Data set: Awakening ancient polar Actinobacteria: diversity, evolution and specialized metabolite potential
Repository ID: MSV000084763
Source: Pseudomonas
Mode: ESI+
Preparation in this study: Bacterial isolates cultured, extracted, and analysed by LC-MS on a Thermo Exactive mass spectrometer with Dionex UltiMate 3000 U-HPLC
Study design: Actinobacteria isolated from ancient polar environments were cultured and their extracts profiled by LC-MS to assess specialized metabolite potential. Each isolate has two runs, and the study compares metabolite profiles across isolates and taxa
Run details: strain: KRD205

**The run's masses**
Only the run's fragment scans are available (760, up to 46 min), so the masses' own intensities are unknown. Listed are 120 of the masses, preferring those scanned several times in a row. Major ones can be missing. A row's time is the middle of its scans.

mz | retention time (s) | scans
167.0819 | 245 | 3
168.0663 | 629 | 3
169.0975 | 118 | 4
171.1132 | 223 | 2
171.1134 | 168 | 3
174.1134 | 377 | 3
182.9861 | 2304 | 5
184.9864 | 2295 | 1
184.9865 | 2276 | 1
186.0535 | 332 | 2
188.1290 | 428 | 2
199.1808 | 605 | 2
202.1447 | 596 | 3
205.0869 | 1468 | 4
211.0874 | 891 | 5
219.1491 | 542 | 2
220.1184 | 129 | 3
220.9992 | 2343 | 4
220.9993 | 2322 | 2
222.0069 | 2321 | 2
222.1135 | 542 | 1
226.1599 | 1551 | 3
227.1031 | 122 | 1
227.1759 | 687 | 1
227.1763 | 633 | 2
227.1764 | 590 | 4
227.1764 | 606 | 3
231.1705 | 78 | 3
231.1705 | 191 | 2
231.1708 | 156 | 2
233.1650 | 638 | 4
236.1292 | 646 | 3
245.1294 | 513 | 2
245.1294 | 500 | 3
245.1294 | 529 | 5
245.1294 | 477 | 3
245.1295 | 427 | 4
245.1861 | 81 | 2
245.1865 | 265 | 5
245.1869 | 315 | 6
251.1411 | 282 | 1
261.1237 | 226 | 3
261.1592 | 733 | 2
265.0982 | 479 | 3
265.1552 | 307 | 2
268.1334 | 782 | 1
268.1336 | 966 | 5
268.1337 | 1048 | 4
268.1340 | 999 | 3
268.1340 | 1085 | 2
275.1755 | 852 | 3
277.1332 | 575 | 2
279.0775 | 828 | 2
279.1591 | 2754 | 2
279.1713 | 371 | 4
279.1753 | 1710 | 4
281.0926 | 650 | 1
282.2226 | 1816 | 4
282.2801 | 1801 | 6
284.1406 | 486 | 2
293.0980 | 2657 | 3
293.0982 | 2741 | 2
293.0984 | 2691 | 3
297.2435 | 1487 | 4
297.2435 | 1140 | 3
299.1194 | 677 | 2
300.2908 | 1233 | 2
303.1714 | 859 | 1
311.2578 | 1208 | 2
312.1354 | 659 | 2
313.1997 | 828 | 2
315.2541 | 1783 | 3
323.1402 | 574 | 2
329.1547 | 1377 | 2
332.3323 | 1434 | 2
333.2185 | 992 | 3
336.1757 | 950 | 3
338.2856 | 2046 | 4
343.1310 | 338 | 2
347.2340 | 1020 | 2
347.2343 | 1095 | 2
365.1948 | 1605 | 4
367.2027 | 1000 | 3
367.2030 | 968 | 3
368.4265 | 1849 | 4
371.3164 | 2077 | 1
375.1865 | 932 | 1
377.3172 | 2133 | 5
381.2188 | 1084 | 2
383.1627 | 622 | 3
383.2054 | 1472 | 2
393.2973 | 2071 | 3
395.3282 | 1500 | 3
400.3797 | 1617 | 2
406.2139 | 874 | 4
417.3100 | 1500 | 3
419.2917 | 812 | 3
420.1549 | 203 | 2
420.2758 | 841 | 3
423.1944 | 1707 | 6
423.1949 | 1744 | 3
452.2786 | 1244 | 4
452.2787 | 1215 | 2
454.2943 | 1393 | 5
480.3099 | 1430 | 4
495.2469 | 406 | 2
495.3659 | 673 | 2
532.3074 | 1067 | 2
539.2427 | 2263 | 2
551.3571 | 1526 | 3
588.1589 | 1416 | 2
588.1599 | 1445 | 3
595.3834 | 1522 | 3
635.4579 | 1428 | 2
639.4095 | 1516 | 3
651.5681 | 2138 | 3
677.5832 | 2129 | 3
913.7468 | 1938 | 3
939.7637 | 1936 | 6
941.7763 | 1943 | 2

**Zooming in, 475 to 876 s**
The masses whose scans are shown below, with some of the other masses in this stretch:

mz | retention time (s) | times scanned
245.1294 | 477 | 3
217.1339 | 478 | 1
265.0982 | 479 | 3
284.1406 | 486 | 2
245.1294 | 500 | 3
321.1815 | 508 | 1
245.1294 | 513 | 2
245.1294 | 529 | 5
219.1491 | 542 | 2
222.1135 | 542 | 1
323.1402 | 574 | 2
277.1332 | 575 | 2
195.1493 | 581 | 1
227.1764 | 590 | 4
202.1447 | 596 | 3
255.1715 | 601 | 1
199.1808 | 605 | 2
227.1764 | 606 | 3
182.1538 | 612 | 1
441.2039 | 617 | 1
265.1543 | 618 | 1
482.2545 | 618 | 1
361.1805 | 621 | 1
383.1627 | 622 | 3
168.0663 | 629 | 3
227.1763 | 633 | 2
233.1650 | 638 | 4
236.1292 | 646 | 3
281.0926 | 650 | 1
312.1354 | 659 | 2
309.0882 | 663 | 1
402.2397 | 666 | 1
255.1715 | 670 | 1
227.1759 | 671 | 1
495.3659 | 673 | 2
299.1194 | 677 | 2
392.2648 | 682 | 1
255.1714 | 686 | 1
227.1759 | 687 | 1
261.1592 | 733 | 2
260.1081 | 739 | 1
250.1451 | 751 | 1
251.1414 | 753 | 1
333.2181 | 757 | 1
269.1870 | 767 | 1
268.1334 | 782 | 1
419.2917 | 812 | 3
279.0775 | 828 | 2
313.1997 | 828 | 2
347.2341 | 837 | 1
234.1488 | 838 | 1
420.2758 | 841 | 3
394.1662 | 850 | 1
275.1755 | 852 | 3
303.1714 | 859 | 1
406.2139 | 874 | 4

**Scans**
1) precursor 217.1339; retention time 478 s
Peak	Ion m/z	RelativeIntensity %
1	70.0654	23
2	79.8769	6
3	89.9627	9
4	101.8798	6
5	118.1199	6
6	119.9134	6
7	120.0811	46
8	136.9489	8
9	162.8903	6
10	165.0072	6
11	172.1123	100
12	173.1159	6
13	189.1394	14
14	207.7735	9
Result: The ion is C13H17N2O+. Possibly formed in the source.
Peak formulas, by exact mass:
- 189.1394: C12H17N2+ (CO lost)
- 172.1123: C12H14N+ (CH3NO lost)
- 120.0811: C8H10N+ (C5H7NO lost)
- 70.0654: C4H8N+

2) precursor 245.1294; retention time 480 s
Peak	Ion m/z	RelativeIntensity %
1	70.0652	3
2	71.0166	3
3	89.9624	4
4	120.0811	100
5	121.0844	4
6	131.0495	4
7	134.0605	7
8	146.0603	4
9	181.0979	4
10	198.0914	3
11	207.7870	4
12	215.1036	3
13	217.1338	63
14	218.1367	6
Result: [M+H]+ of C14H16N2O2: cyclo(L-Phe-D-Pro), O=C1NC(Cc2ccccc2)C(=O)N2CCCC12, or an isomer much like it. Class: Carboxylic acids and derivatives.
Peak formulas, by exact mass:
- 217.1338: C13H17N2O+ (CO lost)
- 181.0979: C9H13N2O2+ (C5H4 lost)
- 146.0603: C9H8NO+ (C5H9NO lost)
- 134.0605: C8H8NO+
- 131.0495: C9H7O+
- 120.0811: C8H10N+

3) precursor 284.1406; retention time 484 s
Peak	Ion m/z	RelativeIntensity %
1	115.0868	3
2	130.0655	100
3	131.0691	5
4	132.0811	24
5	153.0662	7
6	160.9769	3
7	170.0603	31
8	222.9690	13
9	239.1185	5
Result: Level 3: C16H17N3O2 | [M+H]+ | cyclo(L-Trp-L-Pro) or isomer | O=C1NC(Cc2c[nH]c3ccccc23)C(=O)N2CCCC12. Compound class: Organic acids and derivatives / Carboxylic acids and derivatives.
Peak formulas, by exact mass:
- 239.1185: C15H15N2O+ (CH3NO lost)
- 170.0603: C11H8NO+
- 153.0662: C7H9N2O2+
- 132.0811: C9H10N+
- 130.0655: C9H8N+
- 115.0868: C5H11N2O+

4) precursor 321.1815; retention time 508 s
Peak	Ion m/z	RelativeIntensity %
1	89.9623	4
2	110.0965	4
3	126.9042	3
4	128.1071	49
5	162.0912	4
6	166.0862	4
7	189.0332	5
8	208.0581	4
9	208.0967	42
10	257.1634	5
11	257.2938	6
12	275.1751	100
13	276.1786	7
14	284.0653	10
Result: C17H25N2O4+; most likely C17H24N2O4 as [M+H]+. No structure assigned. Class: Carboxylic acids and derivatives.
Peak formulas, by exact mass:
- 275.1751: C16H23N2O2+ (CH2O2 lost)
- 208.0967: C11H14NO3+
- 166.0862: C9H12NO2+
- 162.0912: C10H12NO+
- 128.1071: C7H14NO+

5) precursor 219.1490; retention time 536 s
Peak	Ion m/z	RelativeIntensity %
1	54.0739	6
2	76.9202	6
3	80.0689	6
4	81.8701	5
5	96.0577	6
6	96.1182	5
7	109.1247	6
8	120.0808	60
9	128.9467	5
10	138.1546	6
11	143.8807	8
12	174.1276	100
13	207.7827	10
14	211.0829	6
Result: Ion formula probably C13H19N2O+. This scan alone may not settle the call.
Peak formulas, by exact mass:
- 174.1276: C12H16N+ (CH3NO lost)
- 120.0808: C8H10N+ (C5H9NO lost)

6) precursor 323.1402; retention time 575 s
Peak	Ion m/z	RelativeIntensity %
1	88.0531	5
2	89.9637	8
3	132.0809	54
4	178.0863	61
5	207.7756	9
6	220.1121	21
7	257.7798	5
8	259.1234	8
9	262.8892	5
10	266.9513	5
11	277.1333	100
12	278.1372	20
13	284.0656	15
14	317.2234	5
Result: Losses from the precursor: CH2O2 to 277.1333. Candidate ion formulas, none certain: C19H19N2O3+ 0.96. If right, neutral C19H18N2O3, [M+H]+. Under C19H19N2O3+: assigned product ions: 277.1333 C18H17N2O+, 259.1234 C18H15N2+, 220.1121 C16H14N+, 178.0863 C10H12NO2+, 132.0809 C9H10N+.

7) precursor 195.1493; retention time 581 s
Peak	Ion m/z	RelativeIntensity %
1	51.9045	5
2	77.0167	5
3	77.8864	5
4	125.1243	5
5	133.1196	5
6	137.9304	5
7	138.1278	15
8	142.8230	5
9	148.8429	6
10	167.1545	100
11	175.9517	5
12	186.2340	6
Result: The ion is C11H19N2O+. This scan alone may not settle the call.
Peak formulas, by exact mass:
- 167.1545: C10H19N2+ (CO lost)
- 138.1278: C9H16N+ (C2H3NO lost)

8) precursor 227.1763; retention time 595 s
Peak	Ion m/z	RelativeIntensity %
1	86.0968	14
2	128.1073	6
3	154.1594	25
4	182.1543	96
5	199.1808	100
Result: C12H23N2O2+; most likely C12H22N2O2 as [M+H]+. No structure assigned. Class: Carboxylic acids and derivatives.
Peak formulas, by exact mass:
- 199.1808: C11H23N2O+ (CO lost)
- 182.1543: C11H20NO+ (CH3NO lost)
- 154.1594: C10H20N+ (C2H3NO2 lost)
- 128.1073: C7H14NO+ (C5H9NO lost)
- 86.0968: C5H12N+
Structure candidates for C12H22N2O2 [M+H]+, most likely first:
- Cyclo(L-leucyl-leucyl), CC(C)CC1NC(=O)C(CC(C)C)NC1=O, p=0.28
- Cyclo-(Leu-Ile), CCC(C)C1N=C(O)C(CC(C)C)N=C1O, p=0.14
- cyclo(L-isoleucyl-isoleucyl), CCC(C)C1NC(=O)C(C(C)CC)NC1=O, p=0.07
- none of these, p=0.51

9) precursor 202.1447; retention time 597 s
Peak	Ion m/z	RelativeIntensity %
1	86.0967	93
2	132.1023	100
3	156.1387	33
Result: C10H20NO3+; most likely C10H19NO3 as [M+H]+. No structure assigned. Class: Carboxylic acids and derivatives.
Peak formulas, by exact mass:
- 156.1387: C9H18NO+ (CH2O2 lost)
- 132.1023: C6H14NO2+ (C4H6O lost)
- 86.0967: C5H12N+

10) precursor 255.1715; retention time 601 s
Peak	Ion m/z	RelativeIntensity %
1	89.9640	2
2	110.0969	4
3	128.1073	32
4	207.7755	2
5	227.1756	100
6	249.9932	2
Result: Ion formula probably C13H23N2O3+. Class: Carboxylic acids and derivatives.
Peak formulas, by exact mass:
- 227.1756: C12H23N2O2+ (CO lost)
- 128.1073: C7H14NO+
- 110.0969: C7H12N+

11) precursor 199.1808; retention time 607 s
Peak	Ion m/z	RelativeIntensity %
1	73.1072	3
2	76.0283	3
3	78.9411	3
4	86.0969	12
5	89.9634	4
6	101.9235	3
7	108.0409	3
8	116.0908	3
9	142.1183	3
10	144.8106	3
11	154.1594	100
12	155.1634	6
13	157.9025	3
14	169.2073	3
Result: Ion formula probably C11H23N2O+. This scan alone may not settle the call.
Peak formulas, by exact mass:
- 154.1594: C10H20N+ (CH3NO lost)
- 86.0969: C5H12N+

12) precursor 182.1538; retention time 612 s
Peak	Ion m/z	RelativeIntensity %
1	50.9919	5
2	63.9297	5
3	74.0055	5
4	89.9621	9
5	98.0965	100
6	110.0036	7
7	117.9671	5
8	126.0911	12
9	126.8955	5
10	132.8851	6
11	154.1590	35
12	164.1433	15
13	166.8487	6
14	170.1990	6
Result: The ion is C11H20NO+. Possibly formed in the source.
Peak formulas, by exact mass:
- 164.1433: C11H18N+ (H2O lost)
- 154.1590: C10H20N+ (CO lost)
- 126.0911: C7H12NO+ (C4H8 lost)
- 98.0965: C6H12N+ (C5H8O lost)

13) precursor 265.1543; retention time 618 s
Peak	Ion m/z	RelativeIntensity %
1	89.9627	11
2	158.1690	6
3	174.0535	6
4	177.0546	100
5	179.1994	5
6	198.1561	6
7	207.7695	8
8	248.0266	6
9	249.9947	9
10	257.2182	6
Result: Ion formula probably C14H21N2O3+. This scan alone may not settle the call.
Peak formulas, by exact mass:
- 177.0546: C10H9O3+ (C4H12N2 lost)
Structure candidates for C14H20N2O3 [M+H]+, most likely first:
- Feruloylputrescine, COc1cc(C=CC(=O)NCCCCN)ccc1O, p=0.26
- none of these, p=0.74

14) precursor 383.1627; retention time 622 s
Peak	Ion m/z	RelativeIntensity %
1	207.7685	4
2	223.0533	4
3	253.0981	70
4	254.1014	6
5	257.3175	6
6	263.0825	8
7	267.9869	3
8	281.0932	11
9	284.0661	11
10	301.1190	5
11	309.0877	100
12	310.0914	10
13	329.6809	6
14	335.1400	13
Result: Candidate ion formulas, none certain: C16H28N2NaO5S+ 0.11.

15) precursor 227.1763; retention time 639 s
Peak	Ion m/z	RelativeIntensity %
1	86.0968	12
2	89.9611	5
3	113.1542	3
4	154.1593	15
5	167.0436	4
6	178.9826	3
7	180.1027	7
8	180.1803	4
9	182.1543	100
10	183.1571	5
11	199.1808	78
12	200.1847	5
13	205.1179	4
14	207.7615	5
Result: C12H23N2O2+; most likely C12H22N2O2 as [M+H]+. No structure assigned. Class: Carboxylic acids and derivatives. This scan alone may not settle the call.
Peak formulas, by exact mass:
- 199.1808: C11H23N2O+ (CO lost)
- 182.1543: C11H20NO+ (CH3NO lost)
- 154.1593: C10H20N+ (C2H3NO2 lost)
- 86.0968: C5H12N+
Structure candidates for C12H22N2O2 [M+H]+, most likely first:
- Cyclo-(Leu-Ile), CCC(C)C1N=C(O)C(CC(C)C)N=C1O, p=0.28
- Cyclo(L-leucyl-leucyl), CC(C)CC1NC(=O)C(CC(C)C)NC1=O, p=0.11
- none of these, p=0.61

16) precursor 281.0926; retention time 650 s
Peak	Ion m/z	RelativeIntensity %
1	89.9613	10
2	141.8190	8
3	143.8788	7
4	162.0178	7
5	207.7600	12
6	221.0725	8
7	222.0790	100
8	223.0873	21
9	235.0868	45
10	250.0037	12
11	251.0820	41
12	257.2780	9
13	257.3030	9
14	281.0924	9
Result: C16H13N2O3+; most likely C16H12N2O3 as [M+H]+. No structure assigned.
Peak formulas, by exact mass:
- 281.0924: C16H13N2O3+ (precursor)
- 251.0820: C15H11N2O2+ (CH2O lost)
- 235.0868: C15H11N2O+ (CH2O2 lost)
- 223.0873: C14H11N2O+ (C2H2O2 lost)
- 222.0790: C14H10N2O+•

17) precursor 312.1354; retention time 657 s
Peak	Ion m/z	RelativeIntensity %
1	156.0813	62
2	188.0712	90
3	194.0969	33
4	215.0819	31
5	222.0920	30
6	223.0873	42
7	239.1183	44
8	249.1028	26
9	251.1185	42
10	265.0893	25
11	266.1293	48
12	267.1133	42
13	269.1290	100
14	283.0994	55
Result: C17H18N3O3+; most likely C17H17N3O3 as [M+H]+. No structure assigned.
Peak formulas, by exact mass:
- 269.1290: C16H17N2O2+ (HNCO lost)
- 267.1133: C16H15N2O2+ (CH3NO lost)
- 266.1293: C16H16N3O+ (CH2O2 lost)
- 251.1185: C16H15N2O+ (CH3NO2 lost)
- 249.1028: C16H13N2O+ (CH5NO2 lost)
- 239.1183: C15H15N2O+ (C2H3NO2 lost)
- 223.0873: C14H11N2O+ (C3H7NO2 lost)
- 222.0920: C15H12NO+ (C2H6N2O2 lost)
- 215.0819: C12H11N2O2+ (C5H7NO lost)
- 194.0969: C14H12N+
- 188.0712: C11H10NO2+
- 156.0813: C11H10N+

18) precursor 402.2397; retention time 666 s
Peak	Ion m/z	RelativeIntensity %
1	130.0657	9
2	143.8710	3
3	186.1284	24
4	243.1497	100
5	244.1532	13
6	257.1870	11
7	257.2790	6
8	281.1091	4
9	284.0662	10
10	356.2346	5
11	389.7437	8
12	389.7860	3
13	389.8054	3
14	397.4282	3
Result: Candidate ion formulas, none certain: C22H32N3O4+ 0.66. If right, neutral C22H31N3O4, [M+H]+. Under C22H32N3O4+: peaks explained: 356.2346 C21H30N3O2+, 257.1870 C13H25N2O3+, 243.1497 C15H19N2O+, 186.1284 C13H16N+, 130.0657 C9H8N+.

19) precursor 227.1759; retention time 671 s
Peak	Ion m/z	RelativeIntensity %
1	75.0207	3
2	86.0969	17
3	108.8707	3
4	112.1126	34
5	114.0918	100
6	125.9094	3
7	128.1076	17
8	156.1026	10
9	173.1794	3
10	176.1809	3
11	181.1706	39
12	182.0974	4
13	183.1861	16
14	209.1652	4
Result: Ion formula probably C12H23N2O2+. Class: Carboxylic acids and derivatives.
Peak formulas, by exact mass:
- 209.1652: C12H21N2O+ (H2O lost)
- 183.1861: C11H23N2+ (CO2 lost)
- 181.1706: C11H21N2+ (CH2O2 lost)
- 156.1026: C8H14NO2+ (C4H9N lost)
- 128.1076: C7H14NO+ (C5H9NO lost)
- 114.0918: C6H12NO+
- 112.1126: C7H14N+
- 86.0969: C5H12N+

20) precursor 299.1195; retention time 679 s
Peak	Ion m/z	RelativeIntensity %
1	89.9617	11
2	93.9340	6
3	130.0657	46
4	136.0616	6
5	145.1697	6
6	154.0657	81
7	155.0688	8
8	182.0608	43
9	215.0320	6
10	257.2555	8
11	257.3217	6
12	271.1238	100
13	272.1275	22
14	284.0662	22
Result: Ion formula probably C20H15N2O+. This spectrum alone may not be enough to confirm it.
Peak formulas, by exact mass:
- 271.1238: C19H15N2+ (CO lost)
- 182.0608: C12H8NO+
- 154.0657: C11H8N+
- 130.0657: C9H8N+

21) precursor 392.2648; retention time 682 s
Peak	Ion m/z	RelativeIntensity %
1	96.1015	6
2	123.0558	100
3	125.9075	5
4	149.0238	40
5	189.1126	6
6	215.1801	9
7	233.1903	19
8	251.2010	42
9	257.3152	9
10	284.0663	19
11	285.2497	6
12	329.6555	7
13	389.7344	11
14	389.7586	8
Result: Fragments with one fitting formula: 123.0558 C6H7N2O+.

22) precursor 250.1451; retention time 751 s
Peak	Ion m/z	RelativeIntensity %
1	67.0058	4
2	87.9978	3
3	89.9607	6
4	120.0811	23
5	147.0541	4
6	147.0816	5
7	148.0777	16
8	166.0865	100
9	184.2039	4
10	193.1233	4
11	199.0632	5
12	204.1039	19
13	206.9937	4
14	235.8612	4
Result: The ion is C14H20NO3+. Class: Carboxylic acids and derivatives.
Peak formulas, by exact mass:
- 166.0865: C9H12NO2+ (C5H8O lost)
- 147.0816: C10H11O+
- 120.0811: C8H10N+

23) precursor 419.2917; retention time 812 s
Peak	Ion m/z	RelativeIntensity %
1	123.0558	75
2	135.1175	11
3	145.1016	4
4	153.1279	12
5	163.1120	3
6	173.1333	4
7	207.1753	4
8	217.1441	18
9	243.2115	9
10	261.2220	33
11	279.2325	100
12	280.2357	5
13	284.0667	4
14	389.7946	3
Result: Ion formula probably C24H39N2O4+.
Peak formulas, by exact mass:
- 279.2325: C18H31O2+
- 261.2220: C18H29O+
- 243.2115: C18H27+
- 217.1441: C11H21O4+
- 173.1333: C13H17+
- 153.1279: C10H17O+
- 145.1016: C11H13+
- 135.1175: C10H15+
- 123.0558: C6H7N2O+

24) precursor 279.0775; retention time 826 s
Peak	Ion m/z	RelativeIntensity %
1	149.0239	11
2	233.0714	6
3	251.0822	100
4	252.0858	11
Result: C16H11N2O3+; most likely C16H10N2O3 as [M+H]+. No structure assigned.
Peak formulas, by exact mass:
- 251.0822: C15H11N2O2+ (CO lost)
- 233.0714: C15H9N2O+ (CH2O2 lost)
- 149.0239: C8H5O3+
Structure candidates for C16H10N2O3 [M+H]+, most likely first:
- 1-(furan-3-yl)-9H-pyrido[3,4-b]indole-3-carboxylic acid, O=C(O)c1cc2c([nH]c3ccccc32)c(-c2ccoc2)n1, p=0.48
- Dehydroxymethylflazine, O=C(O)c1cc2c([nH]c3ccccc32)c(-c2ccco2)n1, p=0.08
- 11-oxo-5,10-dihydroindolo[3,2-b]quinoline-9-carboxylic acid, O=C(O)c1cccc2c1[nH]c1c(=O)c3ccccc3[nH]c12, p=0.04
- (6-oxo-5H-indolo[1,2-c]quinazolin-12-yl) formate, O=COc1c2ccccc2n2c(=O)[nH]c3ccccc3c12, p=0.03
- none of these, p=0.37

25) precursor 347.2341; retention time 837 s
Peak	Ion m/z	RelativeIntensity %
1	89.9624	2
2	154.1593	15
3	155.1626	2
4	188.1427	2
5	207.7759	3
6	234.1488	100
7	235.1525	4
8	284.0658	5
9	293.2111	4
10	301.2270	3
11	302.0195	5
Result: C20H31N2O3+; most likely C20H30N2O3 as [M+H]+. No structure assigned. Class: Carboxylic acids and derivatives.
Peak formulas, by exact mass:
- 293.2111: C18H29O3+ (C2H2N2 lost)
- 234.1488: C14H20NO2+
- 154.1593: C10H20N+
Structure candidates for C20H30N2O3 [M+H]+, most likely first:
- CC(C)CC(NC(Cc1ccccc1)C(=O)N1CCCCC1)C(=O)O (in silico), p=0.11
- none of these, p=0.89

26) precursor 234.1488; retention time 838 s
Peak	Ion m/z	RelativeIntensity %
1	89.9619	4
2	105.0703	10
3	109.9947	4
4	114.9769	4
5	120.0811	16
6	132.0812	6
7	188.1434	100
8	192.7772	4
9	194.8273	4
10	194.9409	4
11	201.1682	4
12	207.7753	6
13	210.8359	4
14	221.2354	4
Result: Ion formula probably C14H20NO2+.
Peak formulas, by exact mass:
- 188.1434: C13H18N+ (CH2O2 lost)
- 132.0812: C9H10N+
- 120.0811: C8H10N+
- 105.0703: C8H9+

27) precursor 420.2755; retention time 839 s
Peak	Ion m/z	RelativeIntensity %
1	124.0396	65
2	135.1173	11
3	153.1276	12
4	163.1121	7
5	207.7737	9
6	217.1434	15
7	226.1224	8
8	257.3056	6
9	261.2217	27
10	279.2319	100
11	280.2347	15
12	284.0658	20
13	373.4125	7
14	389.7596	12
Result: C24H38NO5+; most likely C24H37NO5 as [M+H]+. No structure assigned.
Peak formulas, by exact mass:
- 279.2319: C18H31O2+
- 261.2217: C18H29O+
- 226.1224: C15H16NO+
- 217.1434: C11H21O4+
- 163.1121: C11H15O+
- 153.1276: C10H17O+
- 135.1173: C10H15+
- 124.0396: C6H6NO2+

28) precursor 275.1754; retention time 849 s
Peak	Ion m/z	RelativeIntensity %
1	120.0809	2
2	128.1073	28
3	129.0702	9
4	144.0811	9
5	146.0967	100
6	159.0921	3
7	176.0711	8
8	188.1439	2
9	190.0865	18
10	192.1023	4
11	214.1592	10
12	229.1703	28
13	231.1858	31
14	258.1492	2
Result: Losses from the precursor: CO2 to 231.1858, CH2O2 to 229.1703. Candidate ion formulas, none certain: C16H23N2O2+ 0.79. If right, neutral C16H22N2O2, [M+H]+. Under C16H23N2O2+: assigned product ions: 231.1858 C15H23N2+, 229.1703 C15H21N2+, 214.1592 C15H20N+, 190.0865 C11H12NO2+, 176.0711 C10H10NO2+, 146.0967 C10H12N+, 144.0811 C10H10N+, 129.0702 C10H9+, 128.1073 C7H14NO+.

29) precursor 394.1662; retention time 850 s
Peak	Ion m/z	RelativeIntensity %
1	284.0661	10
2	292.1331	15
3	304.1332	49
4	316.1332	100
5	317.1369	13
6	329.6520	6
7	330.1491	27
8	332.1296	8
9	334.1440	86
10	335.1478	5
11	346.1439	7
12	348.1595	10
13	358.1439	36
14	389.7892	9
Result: C23H24NO5+; most likely C23H23NO5 as [M+H]+. No structure assigned.
Peak formulas, by exact mass:
- 358.1439: C23H20NO3+ (2 H2O lost)
- 348.1595: C22H22NO3+ (CH2O2 lost)
- 346.1439: C22H20NO3+ (CH4O2 lost)
- 334.1440: C21H20NO3+ (C2H4O2 lost)
- 332.1296: C21H18NO3+ (C2H6O2 lost)
- 330.1491: C22H20NO2+ (CH2O2 + H2O lost)
- 316.1332: C21H18NO2+ (C2H6O3 lost)
- 304.1332: C20H18NO2+ (C3H6O3 lost)
- 292.1331: C19H18NO2+

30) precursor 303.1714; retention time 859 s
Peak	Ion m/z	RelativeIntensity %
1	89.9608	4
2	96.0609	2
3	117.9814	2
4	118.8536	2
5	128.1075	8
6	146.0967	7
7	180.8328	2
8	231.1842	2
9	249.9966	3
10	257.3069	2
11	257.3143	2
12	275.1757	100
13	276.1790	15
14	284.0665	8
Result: Losses from the precursor: CO to 275.1757. Fragments with one fitting formula: 146.0967 C10H12N+, 128.1075 C7H14NO+. Candidate ion formulas, none certain: C17H23N2O3+ 0.12.

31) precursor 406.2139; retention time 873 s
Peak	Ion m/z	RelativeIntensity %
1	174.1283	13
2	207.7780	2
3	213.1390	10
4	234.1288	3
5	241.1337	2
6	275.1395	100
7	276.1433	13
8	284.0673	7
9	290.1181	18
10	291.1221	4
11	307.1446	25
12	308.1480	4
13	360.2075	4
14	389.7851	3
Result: C24H28N3O3+; most likely C24H27N3O3 as [M+H]+. No structure assigned.
Peak formulas, by exact mass:
- 307.1446: C19H19N2O2+ (C5H9NO lost)
- 290.1181: C19H16NO2+
- 275.1395: C15H19N2O3+
- 213.1390: C14H17N2+
- 174.1283: C12H16N+
Structure candidates for C24H27N3O3 [M+H]+, most likely first:
- CC(C)C(NC(=O)C1Cc2c([nH]c3ccccc23)C(Cc2ccccc2)N1)C(=O)O (in silico), p=0.16
- CC(C)C1NC(C(=O)NC(Cc2ccccc2)C(=O)O)Cc2c1[nH]c1ccccc21 (in silico), p=0.03
- none of these, p=0.81

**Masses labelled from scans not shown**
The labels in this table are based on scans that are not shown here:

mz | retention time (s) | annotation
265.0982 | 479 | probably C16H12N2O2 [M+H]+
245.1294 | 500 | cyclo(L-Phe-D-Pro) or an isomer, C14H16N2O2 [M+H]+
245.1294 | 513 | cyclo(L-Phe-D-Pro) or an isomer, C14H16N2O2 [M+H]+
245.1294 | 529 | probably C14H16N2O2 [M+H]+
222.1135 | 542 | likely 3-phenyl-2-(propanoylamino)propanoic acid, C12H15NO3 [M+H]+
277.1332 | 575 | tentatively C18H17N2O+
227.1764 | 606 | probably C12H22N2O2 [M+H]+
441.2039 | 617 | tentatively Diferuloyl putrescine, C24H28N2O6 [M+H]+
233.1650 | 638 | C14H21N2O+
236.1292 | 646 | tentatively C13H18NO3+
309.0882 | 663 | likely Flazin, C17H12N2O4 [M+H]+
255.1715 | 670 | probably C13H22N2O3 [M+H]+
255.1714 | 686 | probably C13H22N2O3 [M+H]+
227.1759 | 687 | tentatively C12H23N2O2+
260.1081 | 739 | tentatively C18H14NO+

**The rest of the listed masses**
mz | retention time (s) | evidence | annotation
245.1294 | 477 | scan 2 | cyclo(L-Phe-D-Pro) or an isomer, C14H16N2O2 [M+H]+
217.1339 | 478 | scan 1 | probably C13H17N2O+
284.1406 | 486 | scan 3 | tentatively cyclo(L-Trp-L-Pro) or an isomer, C16H17N3O2 [M+H]+
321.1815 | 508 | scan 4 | probably C17H24N2O4 [M+H]+
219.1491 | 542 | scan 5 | tentatively C13H19N2O+
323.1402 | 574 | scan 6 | not assigned
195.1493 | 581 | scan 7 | probably C11H19N2O+
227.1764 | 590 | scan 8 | probably C12H22N2O2 [M+H]+
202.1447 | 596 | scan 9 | probably C10H19NO3 [M+H]+
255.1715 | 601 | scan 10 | tentatively C13H23N2O3+
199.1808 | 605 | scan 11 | tentatively C11H23N2O+
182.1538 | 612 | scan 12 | probably C11H20NO+
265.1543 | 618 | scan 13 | tentatively C14H21N2O3+
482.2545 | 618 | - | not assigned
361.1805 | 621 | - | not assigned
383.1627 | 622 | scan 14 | not assigned
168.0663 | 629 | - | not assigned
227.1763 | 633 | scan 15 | probably C12H22N2O2 [M+H]+
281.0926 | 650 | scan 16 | probably C16H12N2O3 [M+H]+
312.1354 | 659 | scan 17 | probably C17H17N3O3 [M+H]+
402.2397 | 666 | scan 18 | not assigned
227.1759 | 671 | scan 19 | tentatively C12H23N2O2+
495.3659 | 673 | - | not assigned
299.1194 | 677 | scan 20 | tentatively C20H15N2O+
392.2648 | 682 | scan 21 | not assigned
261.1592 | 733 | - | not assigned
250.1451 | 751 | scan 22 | C14H20NO3+
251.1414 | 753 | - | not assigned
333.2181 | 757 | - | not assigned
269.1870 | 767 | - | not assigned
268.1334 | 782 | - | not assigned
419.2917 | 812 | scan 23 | tentatively C24H39N2O4+
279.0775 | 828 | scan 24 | probably C16H10N2O3 [M+H]+
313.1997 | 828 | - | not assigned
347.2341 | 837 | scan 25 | probably C20H30N2O3 [M+H]+
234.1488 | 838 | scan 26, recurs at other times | tentatively C14H20NO2+ (perhaps background, or a peak's tail)
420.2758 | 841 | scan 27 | probably C24H37NO5 [M+H]+
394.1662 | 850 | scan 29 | probably C23H23NO5 [M+H]+
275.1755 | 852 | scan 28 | not assigned
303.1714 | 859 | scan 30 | not assigned
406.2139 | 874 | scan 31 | probably C24H27N3O3 [M+H]+